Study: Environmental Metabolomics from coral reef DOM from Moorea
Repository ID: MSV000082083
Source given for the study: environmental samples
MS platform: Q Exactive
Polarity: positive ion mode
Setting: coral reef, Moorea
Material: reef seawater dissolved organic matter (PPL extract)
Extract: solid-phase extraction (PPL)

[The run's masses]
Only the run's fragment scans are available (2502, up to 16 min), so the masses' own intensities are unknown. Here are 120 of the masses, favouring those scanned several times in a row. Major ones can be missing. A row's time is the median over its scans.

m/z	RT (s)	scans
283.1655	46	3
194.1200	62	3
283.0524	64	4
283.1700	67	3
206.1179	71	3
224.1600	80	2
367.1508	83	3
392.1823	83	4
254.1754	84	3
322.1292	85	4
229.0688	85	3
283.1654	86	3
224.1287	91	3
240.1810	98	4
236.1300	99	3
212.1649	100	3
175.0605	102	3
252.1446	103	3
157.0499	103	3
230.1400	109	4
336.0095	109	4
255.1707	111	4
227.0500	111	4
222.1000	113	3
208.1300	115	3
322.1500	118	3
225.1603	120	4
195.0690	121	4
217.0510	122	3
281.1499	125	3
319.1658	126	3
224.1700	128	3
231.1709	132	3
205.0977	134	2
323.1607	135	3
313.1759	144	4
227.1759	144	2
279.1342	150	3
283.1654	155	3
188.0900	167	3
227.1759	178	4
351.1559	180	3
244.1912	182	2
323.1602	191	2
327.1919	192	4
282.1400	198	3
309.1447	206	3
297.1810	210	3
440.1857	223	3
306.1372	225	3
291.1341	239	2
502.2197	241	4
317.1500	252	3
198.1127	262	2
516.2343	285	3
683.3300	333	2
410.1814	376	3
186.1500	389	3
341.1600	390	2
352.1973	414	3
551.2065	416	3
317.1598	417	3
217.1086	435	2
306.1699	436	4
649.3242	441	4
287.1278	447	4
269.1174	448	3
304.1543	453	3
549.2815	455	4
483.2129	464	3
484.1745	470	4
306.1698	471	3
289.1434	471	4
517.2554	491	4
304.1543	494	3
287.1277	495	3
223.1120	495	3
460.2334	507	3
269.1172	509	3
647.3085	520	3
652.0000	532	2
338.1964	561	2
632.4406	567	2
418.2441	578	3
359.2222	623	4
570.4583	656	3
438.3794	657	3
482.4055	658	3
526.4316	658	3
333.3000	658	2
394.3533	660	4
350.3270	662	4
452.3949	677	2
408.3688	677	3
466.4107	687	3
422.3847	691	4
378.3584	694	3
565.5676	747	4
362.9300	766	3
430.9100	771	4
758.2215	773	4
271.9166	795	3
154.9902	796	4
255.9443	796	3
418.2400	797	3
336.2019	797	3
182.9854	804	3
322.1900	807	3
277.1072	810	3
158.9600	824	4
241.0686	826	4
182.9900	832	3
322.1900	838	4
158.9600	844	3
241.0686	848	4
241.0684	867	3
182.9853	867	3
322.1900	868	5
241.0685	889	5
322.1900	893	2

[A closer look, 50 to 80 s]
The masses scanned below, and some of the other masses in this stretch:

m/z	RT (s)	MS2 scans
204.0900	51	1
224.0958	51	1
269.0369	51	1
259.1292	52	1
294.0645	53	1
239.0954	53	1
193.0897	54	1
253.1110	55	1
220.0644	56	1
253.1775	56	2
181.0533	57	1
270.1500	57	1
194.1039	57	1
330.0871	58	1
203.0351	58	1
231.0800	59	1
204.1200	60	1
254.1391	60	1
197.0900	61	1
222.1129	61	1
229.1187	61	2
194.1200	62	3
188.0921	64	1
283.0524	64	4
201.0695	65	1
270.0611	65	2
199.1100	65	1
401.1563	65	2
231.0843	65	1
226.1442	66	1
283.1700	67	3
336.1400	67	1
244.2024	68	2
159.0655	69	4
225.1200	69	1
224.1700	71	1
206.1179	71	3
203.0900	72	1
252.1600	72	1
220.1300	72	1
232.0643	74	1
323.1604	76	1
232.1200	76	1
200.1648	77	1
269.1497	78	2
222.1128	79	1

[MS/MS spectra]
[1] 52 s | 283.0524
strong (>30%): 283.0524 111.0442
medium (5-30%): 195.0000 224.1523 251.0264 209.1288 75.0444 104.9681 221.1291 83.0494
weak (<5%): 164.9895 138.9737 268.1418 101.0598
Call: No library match. Ranked ion formulas (unconfirmed): C17H12ClO2+, score 0.38. Mass differences fit CH4O to 251.0264. By mass alone: 83.0494 C5H7O+, 75.0444 C3H7O2+.

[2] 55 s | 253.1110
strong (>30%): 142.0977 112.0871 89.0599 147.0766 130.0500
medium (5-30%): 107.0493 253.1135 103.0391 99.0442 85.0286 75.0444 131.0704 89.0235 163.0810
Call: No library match. No formula scored well. By mass alone: 142.0977 C6H12N3O+, 131.0704 C6H11O3+, 112.0871 C5H10N3+, 107.0493 C7H7O+, 103.0391 C4H7O3+, 89.0599 C4H9O2+, 89.0235 C3H5O3+, 75.0444 C3H7O2+.

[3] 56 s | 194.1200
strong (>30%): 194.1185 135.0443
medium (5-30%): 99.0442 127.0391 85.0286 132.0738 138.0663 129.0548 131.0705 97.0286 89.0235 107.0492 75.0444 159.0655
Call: Ion formula C11H16NO2+; adduct and structure open. (p = 0.91).
Fragment ions:
m/z 75.0444 C3H7O2+
m/z 85.0286 C4H5O2+
m/z 97.0286 C5H5O2+
m/z 99.0442 C5H7O2+
m/z 107.0492 C7H7O+
m/z 135.0443 C8H7O2+
m/z 194.1185 C11H16NO2+ (precursor)

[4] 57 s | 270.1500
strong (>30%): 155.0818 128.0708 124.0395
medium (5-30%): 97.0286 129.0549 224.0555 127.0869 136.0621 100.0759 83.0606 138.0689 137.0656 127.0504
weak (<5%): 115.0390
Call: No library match. No formula scored well. By mass alone: 136.0621 C5H6N5+, 124.0395 C6H6NO2+, 100.0759 C5H10NO+, 97.0286 C5H5O2+, 83.0606 C4H7N2+.

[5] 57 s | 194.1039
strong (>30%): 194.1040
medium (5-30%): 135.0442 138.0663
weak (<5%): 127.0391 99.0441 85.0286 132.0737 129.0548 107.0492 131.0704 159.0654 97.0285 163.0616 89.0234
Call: Ion formula C8H12N5O+; adduct and structure open. A better scan would help confirm this.

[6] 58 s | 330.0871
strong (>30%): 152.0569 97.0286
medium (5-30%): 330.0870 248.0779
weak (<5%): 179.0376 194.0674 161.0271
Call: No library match. No formula scored well. By mass alone: 97.0286 C5H5O2+.

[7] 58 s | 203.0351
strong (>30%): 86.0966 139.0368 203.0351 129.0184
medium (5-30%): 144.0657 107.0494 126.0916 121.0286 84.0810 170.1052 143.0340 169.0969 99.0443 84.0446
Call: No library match. No formula scored well. By mass alone: 84.0446 C4H6NO+.

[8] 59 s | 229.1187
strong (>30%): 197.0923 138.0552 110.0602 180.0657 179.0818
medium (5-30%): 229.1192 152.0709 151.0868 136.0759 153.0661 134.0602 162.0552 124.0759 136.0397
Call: Ion C10H17N2O4+, likely [M+H]+ of C10H16N2O4; structure open. (p = 0.85).
Fragment ions:
m/z 110.0602 C6H8NO+
m/z 124.0759 C7H10NO+
m/z 134.0602 C8H8NO+
m/z 136.0397 C7H6NO2+
m/z 136.0759 C8H10NO+
m/z 138.0552 C7H8NO2+
m/z 151.0868 C8H11N2O+
m/z 152.0709 C8H10NO2+
m/z 153.0661 C7H9N2O2+
m/z 162.0552 C9H8NO2+
m/z 179.0818 C9H11N2O2+
m/z 180.0657 C9H10NO3+
m/z 197.0923 C9H13N2O3+
m/z 229.1192 C10H17N2O4+ (precursor)

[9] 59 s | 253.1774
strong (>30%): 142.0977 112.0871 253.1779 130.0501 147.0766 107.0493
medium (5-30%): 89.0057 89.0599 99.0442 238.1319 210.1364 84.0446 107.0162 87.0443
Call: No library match. No formula scored well. By mass alone: 142.0977 C6H12N3O+, 112.0871 C5H10N3+, 89.0599 C4H9O2+, 87.0443 C4H7O2+.

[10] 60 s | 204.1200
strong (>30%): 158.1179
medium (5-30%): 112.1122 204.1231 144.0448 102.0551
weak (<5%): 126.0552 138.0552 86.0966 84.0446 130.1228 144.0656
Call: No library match. No formula scored well.

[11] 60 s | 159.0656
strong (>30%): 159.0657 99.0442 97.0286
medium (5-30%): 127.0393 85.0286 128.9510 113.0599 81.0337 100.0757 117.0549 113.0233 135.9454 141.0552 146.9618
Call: Ion formula C7H11O4+; adduct and structure open. (p = 1.00).
Fragment ions:
m/z 81.0337 C5H5O+
m/z 85.0286 C4H5O2+
m/z 97.0286 C5H5O2+
m/z 99.0442 C5H7O2+
m/z 113.0233 C5H5O3+
m/z 113.0599 C6H9O2+
m/z 117.0549 C5H9O3+
m/z 127.0393 C6H7O3+
m/z 141.0552 C7H9O3+
m/z 159.0657 C7H11O4+ (precursor)

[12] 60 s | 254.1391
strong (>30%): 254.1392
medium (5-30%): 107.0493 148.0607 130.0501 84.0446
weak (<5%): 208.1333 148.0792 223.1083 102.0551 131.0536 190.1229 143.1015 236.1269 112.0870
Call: Best ion formula, uncertain: C13H20NO4+. (p = 0.56).
Fragment ions:
m/z 84.0446 C4H6NO+
m/z 102.0551 C4H8NO2+
m/z 107.0493 C7H7O+
m/z 130.0501 C5H8NO3+
m/z 148.0607 C5H10NO4+
m/z 190.1229 C12H16NO+
m/z 208.1333 C12H18NO2+
m/z 254.1392 C13H20NO4+ (precursor)

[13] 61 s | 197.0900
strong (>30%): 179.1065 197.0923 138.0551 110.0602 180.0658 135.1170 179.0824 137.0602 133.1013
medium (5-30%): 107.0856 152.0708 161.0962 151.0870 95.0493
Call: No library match. No formula scored well.

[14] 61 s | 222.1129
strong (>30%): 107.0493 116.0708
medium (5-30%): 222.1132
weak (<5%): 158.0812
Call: Ion C12H16NO3+, likely [M+H]+ of C12H15NO3; structure open. (p = 0.99). Likely class: Carboxylic acids and derivatives.
Fragment ions:
m/z 107.0493 C7H7O+
m/z 116.0708 C5H10NO2+
m/z 222.1132 C12H16NO3+ (precursor)

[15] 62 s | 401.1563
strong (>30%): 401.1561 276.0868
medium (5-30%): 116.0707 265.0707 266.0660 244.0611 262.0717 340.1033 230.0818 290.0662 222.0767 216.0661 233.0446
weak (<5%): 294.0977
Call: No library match. Ranked ion formulas (unconfirmed): C17H25N2O9+, score 0.37. By mass alone: 116.0707 C5H10NO2+.

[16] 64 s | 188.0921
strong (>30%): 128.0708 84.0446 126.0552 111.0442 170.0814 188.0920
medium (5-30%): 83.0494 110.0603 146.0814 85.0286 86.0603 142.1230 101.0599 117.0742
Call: Ion formula C8H14NO4+; adduct and structure open. (p = 1.00). Likely class: Organooxygen compounds.
Fragment ions:
m/z 83.0494 C5H7O+
m/z 84.0446 C4H6NO+
m/z 85.0286 C4H5O2+
m/z 86.0603 C4H8NO+
m/z 101.0599 C5H9O2+
m/z 110.0603 C6H8NO+
m/z 111.0442 C6H7O2+
m/z 126.0552 C6H8NO2+
m/z 128.0708 C6H10NO2+
m/z 146.0814 C6H12NO3+
m/z 170.0814 C8H12NO3+
m/z 188.0920 C8H14NO4+ (precursor)

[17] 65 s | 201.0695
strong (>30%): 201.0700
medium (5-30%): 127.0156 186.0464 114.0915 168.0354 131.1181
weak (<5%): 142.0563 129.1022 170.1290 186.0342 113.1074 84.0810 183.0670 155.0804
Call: Ion C8H13N2O2S+, likely [M+H]+ of C8H12N2O2S; structure open. A better scan would help confirm this. (p = 0.81).
Fragment ions:
m/z 84.0810 C5H10N+
m/z 113.1074 C6H13N2+
m/z 114.0915 C6H12NO+
m/z 129.1022 C6H13N2O+
m/z 168.0354 C7H8N2OS+•
m/z 186.0464 C7H10N2O2S+•
m/z 201.0700 C8H13N2O2S+ (precursor)

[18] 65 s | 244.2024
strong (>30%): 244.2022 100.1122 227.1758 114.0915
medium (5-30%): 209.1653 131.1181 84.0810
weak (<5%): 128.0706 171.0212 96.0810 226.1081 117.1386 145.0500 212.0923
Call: Ion formula C12H26N3O2+; adduct and structure open. (p = 1.00).
Fragment ions:
m/z 84.0810 C5H10N+
m/z 96.0810 C6H10N+
m/z 100.1122 C6H14N+
m/z 114.0915 C6H12NO+
m/z 117.1386 C6H17N2+
m/z 128.0706 C6H10NO2+
m/z 131.1181 C6H15N2O+
m/z 209.1653 C12H21N2O+
m/z 227.1758 C12H23N2O2+
m/z 244.2022 C12H26N3O2+ (precursor)

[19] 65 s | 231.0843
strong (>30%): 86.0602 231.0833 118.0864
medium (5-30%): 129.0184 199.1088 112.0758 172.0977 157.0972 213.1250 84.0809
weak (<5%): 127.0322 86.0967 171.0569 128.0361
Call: Ion formula C8H16NaO6+; adduct and structure open. A better scan would help confirm this.

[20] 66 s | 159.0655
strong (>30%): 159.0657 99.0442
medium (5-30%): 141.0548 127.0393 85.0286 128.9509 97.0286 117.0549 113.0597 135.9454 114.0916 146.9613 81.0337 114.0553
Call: Ion formula C7H11O4+; adduct and structure open. May be an in-source fragment. (p = 1.00).
Fragment ions:
m/z 81.0337 C5H5O+
m/z 85.0286 C4H5O2+
m/z 97.0286 C5H5O2+
m/z 99.0442 C5H7O2+
m/z 113.0597 C6H9O2+
m/z 117.0549 C5H9O3+
m/z 127.0393 C6H7O3+
m/z 141.0548 C7H9O3+
m/z 159.0657 C7H11O4+ (precursor)

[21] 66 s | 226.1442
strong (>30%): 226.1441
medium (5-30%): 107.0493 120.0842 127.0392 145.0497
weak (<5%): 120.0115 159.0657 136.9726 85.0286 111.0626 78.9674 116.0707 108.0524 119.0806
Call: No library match. No formula scored well. By mass alone: 127.0392 C6H7O3+, 116.0707 C5H10NO2+, 107.0493 C7H7O+, 85.0286 C4H5O2+.

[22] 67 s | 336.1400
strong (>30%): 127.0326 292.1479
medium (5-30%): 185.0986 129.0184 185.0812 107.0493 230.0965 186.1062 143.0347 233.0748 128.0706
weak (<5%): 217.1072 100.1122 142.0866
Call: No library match. No formula scored well. By mass alone: 129.0184 C5H5O4+, 128.0706 C6H10NO2+, 107.0493 C7H7O+.

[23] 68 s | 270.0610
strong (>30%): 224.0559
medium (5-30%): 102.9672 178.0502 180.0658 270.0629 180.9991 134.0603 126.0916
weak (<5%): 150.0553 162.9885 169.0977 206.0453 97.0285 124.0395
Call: Ion C11H12NO7+, likely [M+H]+ of C11H11NO7; structure open. (p = 0.95).
Fragment ions:
m/z 134.0603 C8H8NO+
m/z 150.0553 C8H8NO2+
m/z 162.9885 C4H3O7+
m/z 178.0502 C9H8NO3+
m/z 180.0658 C9H10NO3+
m/z 224.0559 C10H10NO5+
m/z 270.0629 C11H12NO7+ (precursor)

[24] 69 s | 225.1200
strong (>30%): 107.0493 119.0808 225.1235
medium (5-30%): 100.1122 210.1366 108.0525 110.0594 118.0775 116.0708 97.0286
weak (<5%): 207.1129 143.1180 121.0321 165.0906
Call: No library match. No formula scored well. By mass alone: 116.0708 C5H10NO2+, 100.1122 C6H14N+.

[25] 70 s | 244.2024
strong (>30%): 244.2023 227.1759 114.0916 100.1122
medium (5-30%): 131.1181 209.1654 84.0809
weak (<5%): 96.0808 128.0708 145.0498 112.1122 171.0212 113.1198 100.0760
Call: Ion formula C12H26N3O2+; adduct and structure open. (p = 1.00).
Fragment ions:
m/z 84.0809 C5H10N+
m/z 96.0808 C6H10N+
m/z 100.0760 C5H10NO+
m/z 100.1122 C6H14N+
m/z 112.1122 C7H14N+
m/z 114.0916 C6H12NO+
m/z 128.0708 C6H10NO2+
m/z 131.1181 C6H15N2O+
m/z 209.1654 C12H21N2O+
m/z 227.1759 C12H23N2O2+
m/z 244.2023 C12H26N3O2+ (precursor)

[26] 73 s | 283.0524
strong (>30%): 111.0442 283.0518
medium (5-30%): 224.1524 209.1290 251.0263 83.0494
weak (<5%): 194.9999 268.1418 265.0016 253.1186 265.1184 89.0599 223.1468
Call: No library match. Ranked ion formulas (unconfirmed): C17H12ClO2+, score 0.78. If C17H12ClO2+: assigned product ions: 251.0263 C16H8ClO+, 111.0442 C6H7O2+, 83.0494 C5H7O+.

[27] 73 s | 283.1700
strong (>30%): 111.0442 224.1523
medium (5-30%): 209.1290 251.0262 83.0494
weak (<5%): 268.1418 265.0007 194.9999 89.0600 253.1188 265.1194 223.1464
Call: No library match. No formula scored well. By mass alone: 111.0442 C6H7O2+, 83.0494 C5H7O+.

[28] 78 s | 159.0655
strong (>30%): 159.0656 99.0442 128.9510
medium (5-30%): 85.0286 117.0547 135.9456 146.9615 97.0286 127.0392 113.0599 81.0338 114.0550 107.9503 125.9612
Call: Ion formula C7H11O4+; adduct and structure open. May be an in-source fragment. (p = 0.97).
Fragment ions:
m/z 81.0338 C5H5O+
m/z 85.0286 C4H5O2+
m/z 97.0286 C5H5O2+
m/z 99.0442 C5H7O2+
m/z 113.0599 C6H9O2+
m/z 117.0547 C5H9O3+
m/z 127.0392 C6H7O3+
m/z 159.0656 C7H11O4+ (precursor)

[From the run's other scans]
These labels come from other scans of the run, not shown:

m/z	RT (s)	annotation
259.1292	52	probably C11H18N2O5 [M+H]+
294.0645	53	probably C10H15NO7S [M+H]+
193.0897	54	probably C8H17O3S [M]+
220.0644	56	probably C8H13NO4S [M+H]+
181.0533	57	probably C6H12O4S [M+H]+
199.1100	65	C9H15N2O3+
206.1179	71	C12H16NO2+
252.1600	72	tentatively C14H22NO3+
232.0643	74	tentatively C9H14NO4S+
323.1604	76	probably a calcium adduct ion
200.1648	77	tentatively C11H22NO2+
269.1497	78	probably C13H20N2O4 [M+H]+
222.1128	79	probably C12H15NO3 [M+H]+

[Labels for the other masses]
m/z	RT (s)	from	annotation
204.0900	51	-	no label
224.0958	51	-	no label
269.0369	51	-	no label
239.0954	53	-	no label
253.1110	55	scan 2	no label
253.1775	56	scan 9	no label
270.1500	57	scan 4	no label
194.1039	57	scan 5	probably C8H12N5O+
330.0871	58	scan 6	no label
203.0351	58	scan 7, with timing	probably [M+Na]+ of the molecule that gives 181.0533 (C6H12O4S)
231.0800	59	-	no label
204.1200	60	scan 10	no label
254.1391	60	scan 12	tentatively C13H20NO4+
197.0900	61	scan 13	no label
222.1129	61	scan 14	probably C12H15NO3 [M+H]+
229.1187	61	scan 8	probably C10H16N2O4 [M+H]+
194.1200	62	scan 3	C11H16NO2+
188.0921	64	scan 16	C8H14NO4+
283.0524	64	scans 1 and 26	no label
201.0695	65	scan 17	probably C8H12N2O2S [M+H]+
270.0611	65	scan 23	probably C11H11NO7 [M+H]+
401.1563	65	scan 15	no label
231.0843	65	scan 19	probably C8H16NaO6+
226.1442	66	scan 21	no label
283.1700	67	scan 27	no label
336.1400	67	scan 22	no label
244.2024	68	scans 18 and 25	C12H26N3O2+
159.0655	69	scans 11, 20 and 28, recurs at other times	C7H11O4+ (perhaps background, or a peak's tail)
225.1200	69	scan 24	no label
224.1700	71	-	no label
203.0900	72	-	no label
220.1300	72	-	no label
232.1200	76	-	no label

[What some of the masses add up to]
- At 57 s, 2 masses probably come from one molecule, C6H12O4S: 181.0533 [M+H]+ and 203.0351 [M+Na]+.